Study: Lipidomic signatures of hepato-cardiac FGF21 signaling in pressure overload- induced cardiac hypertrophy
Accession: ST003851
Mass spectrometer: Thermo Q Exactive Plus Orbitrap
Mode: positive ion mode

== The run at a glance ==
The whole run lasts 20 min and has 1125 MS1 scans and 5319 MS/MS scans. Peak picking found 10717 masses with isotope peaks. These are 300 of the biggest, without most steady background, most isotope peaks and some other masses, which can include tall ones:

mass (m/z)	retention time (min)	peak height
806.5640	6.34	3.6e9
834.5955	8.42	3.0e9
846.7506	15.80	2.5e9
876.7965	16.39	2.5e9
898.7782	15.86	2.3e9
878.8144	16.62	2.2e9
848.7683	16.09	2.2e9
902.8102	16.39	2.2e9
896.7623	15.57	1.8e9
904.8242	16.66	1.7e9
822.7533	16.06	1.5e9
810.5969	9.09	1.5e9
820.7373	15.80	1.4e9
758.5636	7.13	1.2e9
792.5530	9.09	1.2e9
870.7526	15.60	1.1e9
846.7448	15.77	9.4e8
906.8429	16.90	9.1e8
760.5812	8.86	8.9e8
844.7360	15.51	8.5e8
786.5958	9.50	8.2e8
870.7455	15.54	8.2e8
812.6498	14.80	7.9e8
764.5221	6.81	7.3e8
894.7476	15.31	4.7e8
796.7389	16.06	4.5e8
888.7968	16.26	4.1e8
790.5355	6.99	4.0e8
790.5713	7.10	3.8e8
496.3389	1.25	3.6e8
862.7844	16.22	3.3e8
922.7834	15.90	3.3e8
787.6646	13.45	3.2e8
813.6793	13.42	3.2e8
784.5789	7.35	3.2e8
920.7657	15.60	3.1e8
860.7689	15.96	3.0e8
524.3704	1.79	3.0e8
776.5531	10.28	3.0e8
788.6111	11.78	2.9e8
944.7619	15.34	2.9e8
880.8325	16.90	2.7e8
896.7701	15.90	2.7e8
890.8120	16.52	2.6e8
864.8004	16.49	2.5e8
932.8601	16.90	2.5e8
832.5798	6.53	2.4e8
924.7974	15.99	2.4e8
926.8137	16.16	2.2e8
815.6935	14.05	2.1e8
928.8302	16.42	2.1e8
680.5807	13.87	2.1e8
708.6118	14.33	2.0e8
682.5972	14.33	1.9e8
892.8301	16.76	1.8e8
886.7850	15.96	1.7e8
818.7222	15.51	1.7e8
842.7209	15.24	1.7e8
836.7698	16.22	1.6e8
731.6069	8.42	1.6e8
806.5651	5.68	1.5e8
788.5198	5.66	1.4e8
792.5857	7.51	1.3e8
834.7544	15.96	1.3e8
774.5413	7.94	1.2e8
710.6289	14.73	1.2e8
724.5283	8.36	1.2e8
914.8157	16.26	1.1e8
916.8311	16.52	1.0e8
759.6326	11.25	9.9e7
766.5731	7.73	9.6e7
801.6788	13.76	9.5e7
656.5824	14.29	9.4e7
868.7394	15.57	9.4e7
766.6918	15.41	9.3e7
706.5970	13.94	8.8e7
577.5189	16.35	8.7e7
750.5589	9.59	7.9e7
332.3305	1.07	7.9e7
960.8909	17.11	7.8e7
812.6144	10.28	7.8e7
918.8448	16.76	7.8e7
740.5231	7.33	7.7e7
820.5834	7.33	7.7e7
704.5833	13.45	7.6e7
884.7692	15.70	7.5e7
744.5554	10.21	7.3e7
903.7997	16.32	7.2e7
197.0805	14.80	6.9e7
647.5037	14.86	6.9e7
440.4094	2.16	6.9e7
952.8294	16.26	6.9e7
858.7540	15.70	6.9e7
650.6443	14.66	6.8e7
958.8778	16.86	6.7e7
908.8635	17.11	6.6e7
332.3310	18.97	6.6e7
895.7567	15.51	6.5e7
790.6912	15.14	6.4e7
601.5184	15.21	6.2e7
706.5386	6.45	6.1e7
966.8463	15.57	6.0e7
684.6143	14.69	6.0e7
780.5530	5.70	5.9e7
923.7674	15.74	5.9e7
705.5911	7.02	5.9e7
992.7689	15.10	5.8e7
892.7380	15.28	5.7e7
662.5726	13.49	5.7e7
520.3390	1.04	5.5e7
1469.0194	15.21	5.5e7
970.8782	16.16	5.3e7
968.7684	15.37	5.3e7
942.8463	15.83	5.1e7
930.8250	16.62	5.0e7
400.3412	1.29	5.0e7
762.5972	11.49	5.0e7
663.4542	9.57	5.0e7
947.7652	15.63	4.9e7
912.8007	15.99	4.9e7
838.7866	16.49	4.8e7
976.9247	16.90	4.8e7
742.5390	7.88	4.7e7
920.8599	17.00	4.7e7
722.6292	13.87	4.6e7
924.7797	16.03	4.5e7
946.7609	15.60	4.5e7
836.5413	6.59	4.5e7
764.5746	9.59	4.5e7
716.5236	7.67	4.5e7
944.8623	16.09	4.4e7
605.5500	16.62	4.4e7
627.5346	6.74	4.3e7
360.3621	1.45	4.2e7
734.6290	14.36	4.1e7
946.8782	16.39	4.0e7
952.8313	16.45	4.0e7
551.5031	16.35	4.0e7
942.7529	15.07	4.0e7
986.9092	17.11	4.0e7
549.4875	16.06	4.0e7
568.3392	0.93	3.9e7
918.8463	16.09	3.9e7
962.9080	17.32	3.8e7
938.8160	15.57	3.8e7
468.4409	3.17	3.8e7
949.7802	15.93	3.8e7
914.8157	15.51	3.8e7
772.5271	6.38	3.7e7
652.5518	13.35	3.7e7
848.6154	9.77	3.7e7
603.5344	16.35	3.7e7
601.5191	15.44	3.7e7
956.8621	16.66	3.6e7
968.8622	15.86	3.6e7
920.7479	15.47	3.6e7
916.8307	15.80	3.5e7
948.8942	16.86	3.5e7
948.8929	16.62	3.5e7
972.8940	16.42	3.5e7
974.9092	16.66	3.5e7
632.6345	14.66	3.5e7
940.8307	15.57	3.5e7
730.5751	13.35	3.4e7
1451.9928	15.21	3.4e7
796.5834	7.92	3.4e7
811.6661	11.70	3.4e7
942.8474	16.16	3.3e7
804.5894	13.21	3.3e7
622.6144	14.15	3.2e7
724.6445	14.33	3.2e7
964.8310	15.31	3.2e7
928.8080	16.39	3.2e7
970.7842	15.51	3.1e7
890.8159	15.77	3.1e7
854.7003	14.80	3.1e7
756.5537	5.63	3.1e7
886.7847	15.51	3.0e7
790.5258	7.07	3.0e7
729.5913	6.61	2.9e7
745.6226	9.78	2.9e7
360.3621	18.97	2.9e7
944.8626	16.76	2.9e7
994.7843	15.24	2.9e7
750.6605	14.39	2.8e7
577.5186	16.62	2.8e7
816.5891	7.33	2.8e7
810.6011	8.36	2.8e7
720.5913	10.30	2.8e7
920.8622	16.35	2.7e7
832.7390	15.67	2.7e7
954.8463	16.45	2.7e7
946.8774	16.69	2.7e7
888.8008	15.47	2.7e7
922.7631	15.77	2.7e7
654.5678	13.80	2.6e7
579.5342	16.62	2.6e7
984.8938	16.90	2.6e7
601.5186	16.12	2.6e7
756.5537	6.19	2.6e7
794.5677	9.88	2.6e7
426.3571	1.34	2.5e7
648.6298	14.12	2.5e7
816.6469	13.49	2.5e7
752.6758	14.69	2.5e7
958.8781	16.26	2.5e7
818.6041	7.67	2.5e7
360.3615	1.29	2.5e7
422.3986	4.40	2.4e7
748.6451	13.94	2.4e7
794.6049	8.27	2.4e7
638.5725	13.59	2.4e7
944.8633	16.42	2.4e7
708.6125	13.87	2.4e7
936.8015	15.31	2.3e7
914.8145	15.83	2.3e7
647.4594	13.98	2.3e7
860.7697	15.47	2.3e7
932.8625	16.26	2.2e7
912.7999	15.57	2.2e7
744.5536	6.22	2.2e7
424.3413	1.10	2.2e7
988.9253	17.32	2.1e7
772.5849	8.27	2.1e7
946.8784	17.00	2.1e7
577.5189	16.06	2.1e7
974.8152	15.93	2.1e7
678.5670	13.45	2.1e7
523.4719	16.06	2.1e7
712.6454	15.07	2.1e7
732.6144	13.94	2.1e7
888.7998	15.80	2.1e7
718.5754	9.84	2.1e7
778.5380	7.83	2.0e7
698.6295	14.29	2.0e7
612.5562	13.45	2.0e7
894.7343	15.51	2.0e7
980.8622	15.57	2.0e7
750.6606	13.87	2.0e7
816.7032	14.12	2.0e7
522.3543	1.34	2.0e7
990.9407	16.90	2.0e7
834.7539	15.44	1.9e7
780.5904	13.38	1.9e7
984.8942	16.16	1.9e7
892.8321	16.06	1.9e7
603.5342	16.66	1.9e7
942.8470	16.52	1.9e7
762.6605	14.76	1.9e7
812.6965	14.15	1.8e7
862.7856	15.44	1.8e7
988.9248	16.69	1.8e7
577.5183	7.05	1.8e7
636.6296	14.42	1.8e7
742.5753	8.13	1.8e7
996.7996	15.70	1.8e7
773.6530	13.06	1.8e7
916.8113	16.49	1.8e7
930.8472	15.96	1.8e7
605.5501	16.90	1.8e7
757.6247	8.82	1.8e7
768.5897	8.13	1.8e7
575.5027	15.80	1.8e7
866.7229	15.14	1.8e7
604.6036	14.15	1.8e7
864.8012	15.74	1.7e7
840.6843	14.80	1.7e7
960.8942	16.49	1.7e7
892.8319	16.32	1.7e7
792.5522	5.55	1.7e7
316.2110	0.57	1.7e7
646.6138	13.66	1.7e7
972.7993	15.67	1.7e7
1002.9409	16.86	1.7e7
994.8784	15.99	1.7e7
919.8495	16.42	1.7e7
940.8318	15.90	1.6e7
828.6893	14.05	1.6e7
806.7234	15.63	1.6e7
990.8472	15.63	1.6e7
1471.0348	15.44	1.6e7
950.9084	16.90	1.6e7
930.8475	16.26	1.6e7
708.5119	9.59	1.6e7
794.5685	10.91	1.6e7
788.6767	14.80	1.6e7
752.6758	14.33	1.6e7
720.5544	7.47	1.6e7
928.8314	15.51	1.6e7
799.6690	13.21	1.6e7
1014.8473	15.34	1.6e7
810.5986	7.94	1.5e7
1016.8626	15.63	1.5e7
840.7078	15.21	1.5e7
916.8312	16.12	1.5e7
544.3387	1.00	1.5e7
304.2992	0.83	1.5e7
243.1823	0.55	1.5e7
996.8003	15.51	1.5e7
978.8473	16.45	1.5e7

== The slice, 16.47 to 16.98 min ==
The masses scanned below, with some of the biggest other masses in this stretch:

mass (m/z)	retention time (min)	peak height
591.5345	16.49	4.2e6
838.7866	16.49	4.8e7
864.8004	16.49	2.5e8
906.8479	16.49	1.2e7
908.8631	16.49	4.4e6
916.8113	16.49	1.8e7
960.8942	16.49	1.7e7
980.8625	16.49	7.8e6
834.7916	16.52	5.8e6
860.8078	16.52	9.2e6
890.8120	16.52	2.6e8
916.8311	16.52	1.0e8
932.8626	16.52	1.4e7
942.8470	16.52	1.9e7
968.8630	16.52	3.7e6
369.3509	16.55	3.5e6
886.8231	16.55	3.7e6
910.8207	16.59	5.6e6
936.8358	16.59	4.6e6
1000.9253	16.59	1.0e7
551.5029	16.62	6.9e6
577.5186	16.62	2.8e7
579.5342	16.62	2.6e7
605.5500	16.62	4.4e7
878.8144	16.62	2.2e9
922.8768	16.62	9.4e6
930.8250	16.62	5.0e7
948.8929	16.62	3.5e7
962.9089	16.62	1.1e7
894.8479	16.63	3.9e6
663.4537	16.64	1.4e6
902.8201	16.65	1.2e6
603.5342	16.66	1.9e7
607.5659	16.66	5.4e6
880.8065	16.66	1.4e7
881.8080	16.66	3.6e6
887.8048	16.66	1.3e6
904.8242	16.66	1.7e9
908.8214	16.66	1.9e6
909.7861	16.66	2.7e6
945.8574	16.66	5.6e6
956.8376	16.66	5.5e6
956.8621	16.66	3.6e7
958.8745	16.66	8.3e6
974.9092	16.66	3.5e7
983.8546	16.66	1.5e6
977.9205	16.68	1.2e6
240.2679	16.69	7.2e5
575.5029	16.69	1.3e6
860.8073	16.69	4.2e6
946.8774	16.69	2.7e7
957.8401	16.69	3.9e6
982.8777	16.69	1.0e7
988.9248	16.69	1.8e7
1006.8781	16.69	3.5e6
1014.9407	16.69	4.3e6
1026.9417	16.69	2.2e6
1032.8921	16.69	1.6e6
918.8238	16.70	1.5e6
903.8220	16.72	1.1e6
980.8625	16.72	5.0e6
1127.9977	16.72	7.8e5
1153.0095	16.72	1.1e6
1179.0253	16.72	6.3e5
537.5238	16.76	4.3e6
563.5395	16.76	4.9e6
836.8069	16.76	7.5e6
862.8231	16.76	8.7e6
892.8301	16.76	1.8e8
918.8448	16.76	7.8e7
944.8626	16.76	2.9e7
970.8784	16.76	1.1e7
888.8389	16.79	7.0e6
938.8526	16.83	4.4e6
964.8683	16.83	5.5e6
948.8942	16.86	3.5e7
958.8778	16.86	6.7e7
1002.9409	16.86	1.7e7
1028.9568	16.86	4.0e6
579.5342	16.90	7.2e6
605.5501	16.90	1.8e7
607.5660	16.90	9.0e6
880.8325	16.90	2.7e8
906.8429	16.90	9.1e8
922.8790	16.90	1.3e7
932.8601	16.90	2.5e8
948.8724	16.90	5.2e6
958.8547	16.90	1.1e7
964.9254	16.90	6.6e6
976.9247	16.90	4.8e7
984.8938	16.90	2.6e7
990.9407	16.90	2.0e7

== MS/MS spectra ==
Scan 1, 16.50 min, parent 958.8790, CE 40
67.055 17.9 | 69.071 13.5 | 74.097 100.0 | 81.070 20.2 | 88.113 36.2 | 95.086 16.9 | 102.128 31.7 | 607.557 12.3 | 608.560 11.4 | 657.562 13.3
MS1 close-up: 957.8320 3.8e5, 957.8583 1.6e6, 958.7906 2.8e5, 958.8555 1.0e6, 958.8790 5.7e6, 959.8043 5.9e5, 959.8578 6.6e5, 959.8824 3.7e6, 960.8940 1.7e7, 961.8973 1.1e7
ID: Tentative composition C61H116NO6+.
Peaks:
- 608.560: C38H74NO4+
- 95.086: C7H11+
- 81.070: C6H9+
- 69.071: C5H9+
- 67.055: C5H7+

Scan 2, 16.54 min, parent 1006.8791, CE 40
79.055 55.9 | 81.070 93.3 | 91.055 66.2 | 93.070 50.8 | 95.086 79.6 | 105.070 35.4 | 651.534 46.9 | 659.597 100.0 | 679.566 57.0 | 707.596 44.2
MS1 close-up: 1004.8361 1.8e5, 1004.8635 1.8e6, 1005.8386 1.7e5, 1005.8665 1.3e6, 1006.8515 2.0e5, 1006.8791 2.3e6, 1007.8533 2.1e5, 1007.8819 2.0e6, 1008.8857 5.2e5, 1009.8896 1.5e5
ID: The ion is C65H116NO6+. Likely class: Glycerolipids.
Peaks:
- 707.596: C47H79O4+
- 679.566: C45H75O4+
- 659.597: C43H79O4+
- 651.534: C43H71O4+
- 105.070: C8H9+
- 95.086: C7H11+
- 93.070: C7H9+
- 91.055: C7H7+
- 81.070: C6H9+
- 79.055: C6H7+

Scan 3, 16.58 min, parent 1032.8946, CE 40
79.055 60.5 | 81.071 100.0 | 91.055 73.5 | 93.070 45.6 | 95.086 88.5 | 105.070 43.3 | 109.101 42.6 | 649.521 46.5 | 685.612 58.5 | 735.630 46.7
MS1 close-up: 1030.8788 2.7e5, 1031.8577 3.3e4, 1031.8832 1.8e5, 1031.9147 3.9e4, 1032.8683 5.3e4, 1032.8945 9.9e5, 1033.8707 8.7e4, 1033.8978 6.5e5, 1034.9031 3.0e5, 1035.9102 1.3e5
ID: Tentative composition C67H118NO6+.
Peaks:
- 735.630: C49H83O4+
- 685.612: C45H81O4+
- 649.521: C43H69O4+
- 109.101: C8H13+
- 105.070: C8H9+
- 95.086: C7H11+
- 93.070: C7H9+
- 91.055: C7H7+
- 81.071: C6H9+
- 79.055: C6H7+

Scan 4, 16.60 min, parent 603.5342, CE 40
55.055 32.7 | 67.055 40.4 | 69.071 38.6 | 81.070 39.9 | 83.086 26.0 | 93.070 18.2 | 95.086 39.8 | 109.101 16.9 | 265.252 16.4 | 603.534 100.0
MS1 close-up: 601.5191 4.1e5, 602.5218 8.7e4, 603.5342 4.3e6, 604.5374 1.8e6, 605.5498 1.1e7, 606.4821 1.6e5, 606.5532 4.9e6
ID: The ion is C39H71O4+. Likely class: Glycerolipids.
Peaks:
- 603.534: C39H71O4+ precursor
- 109.101: C8H13+
- 95.086: C7H11+
- 93.070: C7H9+
- 83.086: C6H11+
- 81.070: C6H9+
- 69.071: C5H9+
- 67.055: C5H7+
- 55.055: C4H7+

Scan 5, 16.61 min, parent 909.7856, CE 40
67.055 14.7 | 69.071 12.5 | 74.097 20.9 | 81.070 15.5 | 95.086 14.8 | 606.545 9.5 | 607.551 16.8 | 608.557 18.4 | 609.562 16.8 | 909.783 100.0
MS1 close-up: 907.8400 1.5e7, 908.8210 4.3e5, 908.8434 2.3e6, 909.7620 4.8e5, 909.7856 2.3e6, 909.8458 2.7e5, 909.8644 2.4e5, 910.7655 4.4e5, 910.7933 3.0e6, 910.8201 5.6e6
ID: By mass alone: 95.086 C7H11+, 81.070 C6H9+, 74.097 C4H12N+, 69.071 C5H9+, 67.055 C5H7+. Formula: undetermined. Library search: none.

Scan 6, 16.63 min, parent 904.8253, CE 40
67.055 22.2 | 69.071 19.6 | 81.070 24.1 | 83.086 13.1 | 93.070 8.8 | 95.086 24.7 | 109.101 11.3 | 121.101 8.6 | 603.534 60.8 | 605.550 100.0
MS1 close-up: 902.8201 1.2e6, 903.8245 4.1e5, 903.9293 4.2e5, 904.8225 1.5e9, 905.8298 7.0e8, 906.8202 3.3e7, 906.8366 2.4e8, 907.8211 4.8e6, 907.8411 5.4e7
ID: C57H110NO6+; most likely C57H106O6 as [M+NH4]+. No structure assigned. Likely class: Glycerolipids.
Peaks:
- 605.550: C39H73O4+
- 603.534: C39H71O4+
- 121.101: C9H13+
- 109.101: C8H13+
- 95.086: C7H11+
- 93.070: C7H9+
- 83.086: C6H11+
- 81.070: C6H9+
- 69.071: C5H9+
- 67.055: C5H7+

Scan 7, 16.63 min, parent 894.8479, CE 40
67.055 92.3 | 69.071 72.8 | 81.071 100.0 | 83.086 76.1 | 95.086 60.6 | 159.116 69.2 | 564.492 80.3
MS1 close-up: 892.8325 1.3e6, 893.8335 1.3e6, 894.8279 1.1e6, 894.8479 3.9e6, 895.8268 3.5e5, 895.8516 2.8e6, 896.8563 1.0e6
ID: Tentative composition C56H112NO6+.
Peaks:
- 95.086: C7H11+
- 83.086: C6H11+
- 81.071: C6H9+
- 69.071: C5H9+
- 67.055: C5H7+

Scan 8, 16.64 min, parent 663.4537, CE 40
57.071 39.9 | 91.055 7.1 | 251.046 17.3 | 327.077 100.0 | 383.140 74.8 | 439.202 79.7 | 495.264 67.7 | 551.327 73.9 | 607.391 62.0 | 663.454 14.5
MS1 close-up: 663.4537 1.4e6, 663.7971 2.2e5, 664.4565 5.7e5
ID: By mass alone: 91.055 C7H7+, 57.071 C4H9+. Formula: undetermined. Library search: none.

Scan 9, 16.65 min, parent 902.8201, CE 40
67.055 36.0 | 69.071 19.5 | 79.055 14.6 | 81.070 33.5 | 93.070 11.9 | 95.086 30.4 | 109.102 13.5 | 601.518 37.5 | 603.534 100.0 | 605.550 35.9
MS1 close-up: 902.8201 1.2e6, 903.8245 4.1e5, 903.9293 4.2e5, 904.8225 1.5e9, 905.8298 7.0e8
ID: Lipid: TG 54:3 (C57H104O6, [M+NH4]+). Sum composition; the individual chains are not resolved.
Peaks:
- 605.550: C39H73O4+
- 603.534: C39H71O4+
- 601.518: C39H69O4+
- 109.102: C8H13+
- 95.086: C7H11+
- 93.070: C7H9+
- 81.070: C6H9+
- 79.055: C6H7+
- 69.071: C5H9+
- 67.055: C5H7+

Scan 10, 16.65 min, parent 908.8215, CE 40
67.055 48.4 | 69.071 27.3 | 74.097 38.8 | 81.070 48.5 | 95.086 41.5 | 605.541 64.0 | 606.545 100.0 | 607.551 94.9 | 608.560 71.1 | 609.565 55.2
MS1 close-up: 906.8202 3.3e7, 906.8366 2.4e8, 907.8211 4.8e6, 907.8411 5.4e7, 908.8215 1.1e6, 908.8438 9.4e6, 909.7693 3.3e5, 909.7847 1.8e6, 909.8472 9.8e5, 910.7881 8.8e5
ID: By mass alone: 95.086 C7H11+, 81.070 C6H9+, 74.097 C4H12N+, 69.071 C5H9+, 67.055 C5H7+. Formula: undetermined. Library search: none. The spectrum may be mixed.

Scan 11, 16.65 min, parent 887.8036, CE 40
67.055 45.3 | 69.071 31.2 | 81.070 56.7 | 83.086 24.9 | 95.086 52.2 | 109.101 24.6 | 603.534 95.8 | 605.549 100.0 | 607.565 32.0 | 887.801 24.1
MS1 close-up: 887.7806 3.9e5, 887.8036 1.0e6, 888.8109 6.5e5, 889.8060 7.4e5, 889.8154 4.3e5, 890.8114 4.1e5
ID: C57H107O6+; most likely C57H106O6 as [M+H]+. No structure assigned. Likely class: Glycerolipids.
Peaks:
- 887.801: C57H107O6+ precursor
- 607.565: C39H75O4+
- 605.549: C39H73O4+
- 603.534: C39H71O4+
- 109.101: C8H13+
- 95.086: C7H11+
- 83.086: C6H11+
- 81.070: C6H9+
- 69.071: C5H9+
- 67.055: C5H7+

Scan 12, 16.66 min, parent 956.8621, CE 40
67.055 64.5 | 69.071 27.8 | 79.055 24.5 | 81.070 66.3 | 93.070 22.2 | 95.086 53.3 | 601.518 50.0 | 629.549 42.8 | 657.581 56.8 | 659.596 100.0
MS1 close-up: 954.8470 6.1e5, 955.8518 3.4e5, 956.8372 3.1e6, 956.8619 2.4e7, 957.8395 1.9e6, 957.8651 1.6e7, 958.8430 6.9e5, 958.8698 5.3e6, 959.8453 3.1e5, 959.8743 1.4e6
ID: Level 3: TG 58:4 | C61H110O6 | [M+NH4]+. Sum composition; the individual chains are not resolved.
Peaks:
- 659.596: C43H79O4+
- 657.581: C43H77O4+
- 629.549: C41H73O4+
- 601.518: C39H69O4+
- 95.086: C7H11+
- 93.070: C7H9+
- 81.070: C6H9+
- 79.055: C6H7+
- 69.071: C5H9+
- 67.055: C5H7+

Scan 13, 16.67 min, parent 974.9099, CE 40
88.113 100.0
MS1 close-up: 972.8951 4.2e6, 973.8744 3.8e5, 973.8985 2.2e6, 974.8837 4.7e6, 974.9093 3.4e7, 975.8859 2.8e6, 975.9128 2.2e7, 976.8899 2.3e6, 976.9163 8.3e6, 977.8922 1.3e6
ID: Tentative composition C62H120NO6+. This scan alone may not settle the call.

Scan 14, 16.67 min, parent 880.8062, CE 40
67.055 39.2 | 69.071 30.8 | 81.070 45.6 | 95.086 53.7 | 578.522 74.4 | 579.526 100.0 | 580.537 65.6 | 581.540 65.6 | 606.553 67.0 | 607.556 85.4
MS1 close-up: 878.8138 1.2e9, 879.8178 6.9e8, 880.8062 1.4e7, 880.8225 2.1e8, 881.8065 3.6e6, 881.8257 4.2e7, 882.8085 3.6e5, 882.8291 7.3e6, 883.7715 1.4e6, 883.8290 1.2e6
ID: By mass alone: 95.086 C7H11+, 81.070 C6H9+, 69.071 C5H9+, 67.055 C5H7+. Formula: undetermined. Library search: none. The spectrum may be mixed.

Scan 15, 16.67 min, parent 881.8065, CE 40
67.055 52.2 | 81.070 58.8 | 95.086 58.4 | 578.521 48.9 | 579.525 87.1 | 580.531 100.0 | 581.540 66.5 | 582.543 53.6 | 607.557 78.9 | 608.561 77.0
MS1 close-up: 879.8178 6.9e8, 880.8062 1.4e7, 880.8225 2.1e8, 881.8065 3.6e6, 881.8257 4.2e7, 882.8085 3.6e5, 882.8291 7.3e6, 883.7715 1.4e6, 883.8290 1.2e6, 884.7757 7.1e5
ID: By mass alone: 95.086 C7H11+, 81.070 C6H9+, 67.055 C5H7+. Formula: undetermined. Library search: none. The spectrum may be mixed.

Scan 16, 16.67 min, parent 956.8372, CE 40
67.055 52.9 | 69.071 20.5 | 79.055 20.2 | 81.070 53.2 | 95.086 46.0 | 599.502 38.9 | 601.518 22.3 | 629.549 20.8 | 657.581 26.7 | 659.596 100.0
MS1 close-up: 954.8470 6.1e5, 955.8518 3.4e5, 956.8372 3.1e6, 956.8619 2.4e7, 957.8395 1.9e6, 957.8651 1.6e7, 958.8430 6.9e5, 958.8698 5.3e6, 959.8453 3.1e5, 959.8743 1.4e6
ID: By mass alone: 95.086 C7H11+, 81.070 C6H9+, 79.055 C6H7+, 69.071 C5H9+, 67.055 C5H7+. Formula: undetermined. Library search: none. The spectrum may be mixed.

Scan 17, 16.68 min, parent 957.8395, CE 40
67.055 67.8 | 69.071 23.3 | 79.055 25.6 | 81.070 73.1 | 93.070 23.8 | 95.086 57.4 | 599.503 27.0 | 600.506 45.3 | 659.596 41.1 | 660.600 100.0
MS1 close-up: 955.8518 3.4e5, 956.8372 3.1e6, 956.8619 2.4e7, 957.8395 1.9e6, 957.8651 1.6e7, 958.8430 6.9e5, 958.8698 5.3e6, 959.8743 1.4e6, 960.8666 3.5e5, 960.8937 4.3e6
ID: By mass alone: 95.086 C7H11+, 93.070 C7H9+, 81.070 C6H9+, 79.055 C6H7+, 69.071 C5H9+, 67.055 C5H7+. Formula: undetermined. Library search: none. The spectrum may be mixed.

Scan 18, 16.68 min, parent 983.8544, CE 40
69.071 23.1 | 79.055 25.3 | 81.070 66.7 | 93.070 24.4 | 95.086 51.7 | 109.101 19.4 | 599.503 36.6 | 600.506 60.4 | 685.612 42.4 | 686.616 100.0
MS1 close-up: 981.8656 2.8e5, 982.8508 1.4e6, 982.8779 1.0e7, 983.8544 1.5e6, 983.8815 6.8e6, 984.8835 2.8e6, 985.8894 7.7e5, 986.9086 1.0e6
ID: By mass alone: 109.101 C8H13+, 95.086 C7H11+, 93.070 C7H9+, 81.070 C6H9+, 79.055 C6H7+, 69.071 C5H9+. Formula: undetermined. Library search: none. The spectrum may be mixed.

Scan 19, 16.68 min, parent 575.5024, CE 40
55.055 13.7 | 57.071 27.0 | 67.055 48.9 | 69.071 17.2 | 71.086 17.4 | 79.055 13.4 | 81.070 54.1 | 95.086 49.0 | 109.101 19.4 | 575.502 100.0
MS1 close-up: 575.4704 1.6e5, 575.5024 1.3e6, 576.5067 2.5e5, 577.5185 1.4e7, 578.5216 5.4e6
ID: The ion is C37H67O4+. Likely class: Glycerolipids.
Peaks:
- 575.502: C37H67O4+ precursor
- 109.101: C8H13+
- 95.086: C7H11+
- 81.070: C6H9+
- 79.055: C6H7+
- 71.086: C5H11+
- 69.071: C5H9+
- 67.055: C5H7+
- 57.071: C4H9+
- 55.055: C4H7+

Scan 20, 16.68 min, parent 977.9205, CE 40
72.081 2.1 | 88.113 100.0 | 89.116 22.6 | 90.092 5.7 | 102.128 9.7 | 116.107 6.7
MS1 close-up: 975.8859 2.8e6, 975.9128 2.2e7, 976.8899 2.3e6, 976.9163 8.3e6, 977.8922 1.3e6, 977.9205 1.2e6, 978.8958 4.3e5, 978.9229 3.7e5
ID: Tentative composition C61H121N2O6+. Another ion of the same compound would help confirm this. The spectrum may be mixed.
Peaks:
- 116.107: C6H14NO+
- 102.128: C6H16N+
- 90.092: C4H12NO+
- 88.113: C5H14N+

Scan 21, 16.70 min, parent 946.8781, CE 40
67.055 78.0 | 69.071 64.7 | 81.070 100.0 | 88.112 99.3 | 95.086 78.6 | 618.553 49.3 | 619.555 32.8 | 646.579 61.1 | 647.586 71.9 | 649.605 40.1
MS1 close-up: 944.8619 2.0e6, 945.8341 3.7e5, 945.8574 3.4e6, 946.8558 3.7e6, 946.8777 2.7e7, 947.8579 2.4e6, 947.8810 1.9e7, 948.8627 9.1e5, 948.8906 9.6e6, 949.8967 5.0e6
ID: The ion is C60H116NO6+. This scan alone may not settle the call.
Peaks:
- 647.586: C41H77NO4+•
- 646.579: C41H76NO4+
- 619.555: C39H73NO4+•
- 95.086: C7H11+
- 81.070: C6H9+
- 69.071: C5H9+
- 67.055: C5H7+

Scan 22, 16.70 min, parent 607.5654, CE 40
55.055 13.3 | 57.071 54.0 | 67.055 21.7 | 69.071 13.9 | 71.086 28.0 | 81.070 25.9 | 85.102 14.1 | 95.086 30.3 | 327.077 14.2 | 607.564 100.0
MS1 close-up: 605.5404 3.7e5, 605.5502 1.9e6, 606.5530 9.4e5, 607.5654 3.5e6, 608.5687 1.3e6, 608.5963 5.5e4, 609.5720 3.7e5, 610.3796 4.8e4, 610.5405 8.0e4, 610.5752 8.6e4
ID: C39H75O4+; most likely C39H76O5 as [M+H-H2O]+. No structure assigned.
Peaks:
- 607.564: C39H75O4+ precursor
- 95.086: C7H11+
- 85.102: C6H13+
- 81.070: C6H9+
- 71.086: C5H11+
- 69.071: C5H9+
- 67.055: C5H7+
- 57.071: C4H9+
- 55.055: C4H7+

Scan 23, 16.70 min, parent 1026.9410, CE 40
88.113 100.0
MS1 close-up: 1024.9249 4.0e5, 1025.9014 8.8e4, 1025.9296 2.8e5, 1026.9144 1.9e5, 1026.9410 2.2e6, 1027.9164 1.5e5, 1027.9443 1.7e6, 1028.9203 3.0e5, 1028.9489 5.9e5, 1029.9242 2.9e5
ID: Tentative composition C66H124NO6+.

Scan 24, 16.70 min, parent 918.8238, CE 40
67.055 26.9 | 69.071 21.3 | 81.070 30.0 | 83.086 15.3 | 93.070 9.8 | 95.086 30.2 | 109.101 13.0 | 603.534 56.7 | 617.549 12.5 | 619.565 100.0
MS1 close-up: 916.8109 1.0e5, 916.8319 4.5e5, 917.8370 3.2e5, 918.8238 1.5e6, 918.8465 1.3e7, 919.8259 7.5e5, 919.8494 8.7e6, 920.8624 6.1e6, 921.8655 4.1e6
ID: Tentative composition C61H108NO4+. Another ion of the same compound would help confirm this. The spectrum may be mixed.
Peaks:
- 619.565: C40H75O4+
- 617.549: C40H73O4+
- 603.534: C39H71O4+
- 109.101: C8H13+
- 95.086: C7H11+
- 93.070: C7H9+
- 83.086: C6H11+
- 81.070: C6H9+
- 69.071: C5H9+
- 67.055: C5H7+

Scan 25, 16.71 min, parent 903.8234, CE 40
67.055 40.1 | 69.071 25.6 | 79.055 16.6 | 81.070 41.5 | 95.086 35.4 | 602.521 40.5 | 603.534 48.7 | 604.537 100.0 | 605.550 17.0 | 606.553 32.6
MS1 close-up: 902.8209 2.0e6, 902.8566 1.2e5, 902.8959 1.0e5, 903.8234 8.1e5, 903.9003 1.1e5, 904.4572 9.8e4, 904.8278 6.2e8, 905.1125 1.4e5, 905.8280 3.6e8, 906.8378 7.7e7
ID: The ion is C57H108NO6+. Likely class: Glycerolipids. The selected precursor is its M+1 isotope peak.

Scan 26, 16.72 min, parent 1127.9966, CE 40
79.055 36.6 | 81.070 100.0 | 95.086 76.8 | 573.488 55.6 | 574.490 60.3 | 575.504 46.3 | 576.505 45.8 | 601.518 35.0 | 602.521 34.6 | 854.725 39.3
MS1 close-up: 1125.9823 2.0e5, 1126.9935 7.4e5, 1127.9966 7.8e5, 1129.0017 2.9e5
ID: By mass alone: 95.086 C7H11+, 81.070 C6H9+, 79.055 C6H7+. Formula: undetermined. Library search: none.

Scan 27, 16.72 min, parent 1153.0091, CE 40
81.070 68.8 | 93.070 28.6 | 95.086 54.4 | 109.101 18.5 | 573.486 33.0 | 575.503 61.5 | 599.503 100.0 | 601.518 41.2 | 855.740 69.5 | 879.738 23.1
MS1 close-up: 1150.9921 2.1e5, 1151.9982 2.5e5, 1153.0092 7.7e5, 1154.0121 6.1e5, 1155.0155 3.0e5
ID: Tentative composition C73H134NO8+.
Peaks:
- 879.738: C56H97NO6+•
- 855.740: C54H97NO6+•
- 109.101: C8H13+
- 95.086: C7H11+
- 93.070: C7H9+
- 81.070: C6H9+

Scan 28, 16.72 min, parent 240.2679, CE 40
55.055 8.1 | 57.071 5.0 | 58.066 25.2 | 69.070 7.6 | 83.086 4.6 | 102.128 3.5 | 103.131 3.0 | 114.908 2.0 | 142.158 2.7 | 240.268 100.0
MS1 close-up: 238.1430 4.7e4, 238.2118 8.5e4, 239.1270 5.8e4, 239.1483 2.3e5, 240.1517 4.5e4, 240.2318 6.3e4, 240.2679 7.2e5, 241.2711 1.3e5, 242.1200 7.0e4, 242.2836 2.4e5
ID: The ion is C16H34N+.
Peaks:
- 240.268: C16H34N+ precursor
- 102.128: C6H16N+
- 83.086: C6H11+
- 69.070: C5H9+
- 58.066: C3H8N+
- 57.071: C4H9+
- 55.055: C4H7+

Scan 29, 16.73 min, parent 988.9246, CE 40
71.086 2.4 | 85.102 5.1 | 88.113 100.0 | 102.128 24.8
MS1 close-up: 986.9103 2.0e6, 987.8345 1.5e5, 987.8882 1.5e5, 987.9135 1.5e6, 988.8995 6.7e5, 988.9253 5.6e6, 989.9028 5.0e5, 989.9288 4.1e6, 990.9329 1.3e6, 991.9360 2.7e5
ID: The ion is C63H122NO6+.
Peaks:
- 85.102: C6H13+

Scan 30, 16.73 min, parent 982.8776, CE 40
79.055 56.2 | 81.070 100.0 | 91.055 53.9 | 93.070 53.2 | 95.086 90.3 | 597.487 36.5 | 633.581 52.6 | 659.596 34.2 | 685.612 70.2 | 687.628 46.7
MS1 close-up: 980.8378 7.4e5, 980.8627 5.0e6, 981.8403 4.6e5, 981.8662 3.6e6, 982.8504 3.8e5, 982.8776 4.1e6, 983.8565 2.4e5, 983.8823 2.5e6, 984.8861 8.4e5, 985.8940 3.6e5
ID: The ion is C63H116NO6+. Likely class: Glycerolipids.
Peaks:
- 687.628: C45H83O4+
- 685.612: C45H81O4+
- 659.596: C43H79O4+
- 633.581: C41H77O4+
- 597.487: C39H65O4+
- 95.086: C7H11+
- 93.070: C7H9+
- 91.055: C7H7+
- 81.070: C6H9+
- 79.055: C6H7+

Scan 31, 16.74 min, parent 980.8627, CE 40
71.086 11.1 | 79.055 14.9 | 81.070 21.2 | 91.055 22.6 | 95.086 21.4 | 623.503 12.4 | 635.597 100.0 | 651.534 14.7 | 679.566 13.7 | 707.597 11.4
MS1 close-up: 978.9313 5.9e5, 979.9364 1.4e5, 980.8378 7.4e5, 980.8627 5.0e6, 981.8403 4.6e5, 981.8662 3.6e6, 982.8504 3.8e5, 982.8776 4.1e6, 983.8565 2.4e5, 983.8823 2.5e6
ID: [M+NH4]+ of TG 60:6, C63H110O6 (rule-based lipid annotation).
Peaks:
- 707.597: C47H79O4+
- 679.566: C45H75O4+
- 651.534: C43H71O4+
- 635.597: C41H79O4+
- 623.503: C41H67O4+
- 95.086: C7H11+
- 91.055: C7H7+
- 81.070: C6H9+
- 79.055: C6H7+
- 71.086: C5H11+

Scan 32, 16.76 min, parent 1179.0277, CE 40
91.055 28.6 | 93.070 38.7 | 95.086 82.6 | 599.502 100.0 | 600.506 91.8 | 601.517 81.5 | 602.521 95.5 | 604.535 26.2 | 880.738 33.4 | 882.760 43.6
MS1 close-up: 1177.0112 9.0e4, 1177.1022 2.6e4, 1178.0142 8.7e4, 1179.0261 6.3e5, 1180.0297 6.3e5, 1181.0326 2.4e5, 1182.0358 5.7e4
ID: By mass alone: 95.086 C7H11+, 93.070 C7H9+, 91.055 C7H7+. Possible markers: 91.055 (benzyl or tropylium). Formula: undetermined. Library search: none.

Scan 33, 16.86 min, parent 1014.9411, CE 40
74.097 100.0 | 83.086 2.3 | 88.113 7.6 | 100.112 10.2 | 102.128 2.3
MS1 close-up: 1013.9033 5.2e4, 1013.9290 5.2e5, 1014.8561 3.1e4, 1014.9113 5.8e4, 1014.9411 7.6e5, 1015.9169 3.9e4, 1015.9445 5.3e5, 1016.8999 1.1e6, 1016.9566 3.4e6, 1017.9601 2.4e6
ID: The ion is C65H124NO6+. Likely class: Glycerolipids. This scan alone may not settle the call.

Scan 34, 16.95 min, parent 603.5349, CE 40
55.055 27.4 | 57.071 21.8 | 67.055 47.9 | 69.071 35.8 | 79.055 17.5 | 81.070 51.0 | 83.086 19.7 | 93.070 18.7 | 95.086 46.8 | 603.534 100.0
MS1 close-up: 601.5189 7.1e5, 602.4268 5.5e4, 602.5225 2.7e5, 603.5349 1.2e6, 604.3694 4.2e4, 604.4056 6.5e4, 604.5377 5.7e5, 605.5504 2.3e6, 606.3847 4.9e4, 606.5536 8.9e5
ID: This mass peaks at the same time as that of scan 6, which has this ion among its fragments, so it may be a piece formed before the scan. From this scan alone: The ion is C39H71O4+. Likely class: Glycerolipids.
Peaks:
- 603.534: C39H71O4+ precursor
- 95.086: C7H11+
- 93.070: C7H9+
- 83.086: C6H11+
- 81.070: C6H9+
- 79.055: C6H7+
- 69.071: C5H9+
- 67.055: C5H7+
- 57.071: C4H9+
- 55.055: C4H7+

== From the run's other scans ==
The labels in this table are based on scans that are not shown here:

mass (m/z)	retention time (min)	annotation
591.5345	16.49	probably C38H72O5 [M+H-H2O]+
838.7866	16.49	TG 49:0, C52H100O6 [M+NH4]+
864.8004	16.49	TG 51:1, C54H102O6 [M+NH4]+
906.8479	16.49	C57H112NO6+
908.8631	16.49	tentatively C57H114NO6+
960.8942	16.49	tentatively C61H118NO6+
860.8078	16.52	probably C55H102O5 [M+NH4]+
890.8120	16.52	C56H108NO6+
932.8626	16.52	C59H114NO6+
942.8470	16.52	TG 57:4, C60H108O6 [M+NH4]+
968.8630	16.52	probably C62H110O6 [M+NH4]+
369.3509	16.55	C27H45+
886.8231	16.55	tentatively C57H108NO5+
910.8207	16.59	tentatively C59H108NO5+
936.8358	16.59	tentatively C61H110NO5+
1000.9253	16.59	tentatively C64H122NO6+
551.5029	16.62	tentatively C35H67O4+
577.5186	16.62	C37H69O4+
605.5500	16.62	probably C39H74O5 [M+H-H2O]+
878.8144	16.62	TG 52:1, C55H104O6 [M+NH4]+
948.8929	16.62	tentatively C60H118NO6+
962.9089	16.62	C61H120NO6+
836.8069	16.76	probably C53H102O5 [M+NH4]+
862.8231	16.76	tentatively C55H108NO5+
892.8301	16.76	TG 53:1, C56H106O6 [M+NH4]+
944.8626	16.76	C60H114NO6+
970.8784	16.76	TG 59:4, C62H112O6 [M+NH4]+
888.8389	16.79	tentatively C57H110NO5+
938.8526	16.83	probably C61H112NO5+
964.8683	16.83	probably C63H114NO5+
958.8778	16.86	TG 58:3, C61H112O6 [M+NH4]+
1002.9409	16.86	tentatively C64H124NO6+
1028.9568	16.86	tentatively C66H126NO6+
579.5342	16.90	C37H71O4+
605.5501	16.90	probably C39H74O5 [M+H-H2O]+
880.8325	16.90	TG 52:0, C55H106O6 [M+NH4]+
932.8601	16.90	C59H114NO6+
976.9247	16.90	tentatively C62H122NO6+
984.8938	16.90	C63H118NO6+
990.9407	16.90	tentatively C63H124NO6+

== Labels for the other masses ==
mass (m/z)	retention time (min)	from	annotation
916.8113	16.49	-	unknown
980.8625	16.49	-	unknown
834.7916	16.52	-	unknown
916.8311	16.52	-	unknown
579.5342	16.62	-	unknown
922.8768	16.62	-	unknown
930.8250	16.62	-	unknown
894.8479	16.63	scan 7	tentatively C56H112NO6+
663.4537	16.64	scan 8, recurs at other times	unknown (perhaps background, or a peak's tail)
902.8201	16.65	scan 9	TG 54:3, C57H104O6 [M+NH4]+
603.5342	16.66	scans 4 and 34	C39H71O4+
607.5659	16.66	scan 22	probably C39H76O5 [M+H-H2O]+
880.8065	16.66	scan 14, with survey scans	probably an isotope peak of 878.8144
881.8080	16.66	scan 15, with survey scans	probably an isotope peak of 878.8144
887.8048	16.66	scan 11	probably C57H106O6 [M+H]+
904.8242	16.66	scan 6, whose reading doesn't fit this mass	unknown
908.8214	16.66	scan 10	unknown
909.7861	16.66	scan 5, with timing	probably [M+Na]+ of the molecule that gives 887.8048 (C57H106O6)
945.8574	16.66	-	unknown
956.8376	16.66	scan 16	unknown
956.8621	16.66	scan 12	TG 58:4, C61H110O6 [M+NH4]+
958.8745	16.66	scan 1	tentatively C61H116NO6+
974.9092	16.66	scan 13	tentatively C62H120NO6+
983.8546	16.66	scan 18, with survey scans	probably an isotope peak of 982.8507
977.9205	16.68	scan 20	tentatively C61H121N2O6+ (the spectrum may be mixed)
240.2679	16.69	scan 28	C16H34N+
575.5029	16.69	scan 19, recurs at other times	C37H67O4+ (perhaps background, or a peak's tail)
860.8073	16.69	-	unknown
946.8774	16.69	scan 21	probably C60H116NO6+
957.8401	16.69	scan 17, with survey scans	probably an isotope peak of 956.8376
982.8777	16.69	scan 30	C63H116NO6+
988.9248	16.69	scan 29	C63H122NO6+
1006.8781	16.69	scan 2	C65H116NO6+
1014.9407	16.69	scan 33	probably C65H124NO6+
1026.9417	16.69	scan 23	tentatively C66H124NO6+
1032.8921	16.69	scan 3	tentatively C67H118NO6+
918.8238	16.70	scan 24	tentatively C61H108NO4+ (the spectrum may be mixed)
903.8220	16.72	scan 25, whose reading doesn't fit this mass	unknown
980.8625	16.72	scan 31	TG 60:6, C63H110O6 [M+NH4]+
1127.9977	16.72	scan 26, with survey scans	probably an isotope peak of 1126.9944
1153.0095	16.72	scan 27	tentatively C73H134NO8+
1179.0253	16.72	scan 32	unknown
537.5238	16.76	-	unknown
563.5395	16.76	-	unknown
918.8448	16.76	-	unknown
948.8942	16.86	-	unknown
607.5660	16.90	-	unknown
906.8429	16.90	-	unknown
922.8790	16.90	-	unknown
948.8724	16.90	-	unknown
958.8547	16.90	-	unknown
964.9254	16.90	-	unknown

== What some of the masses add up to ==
- At 16.66 min, 2 masses probably come from one molecule, C57H106O6: 887.8048 [M+H]+ and 909.7861 [M+Na]+.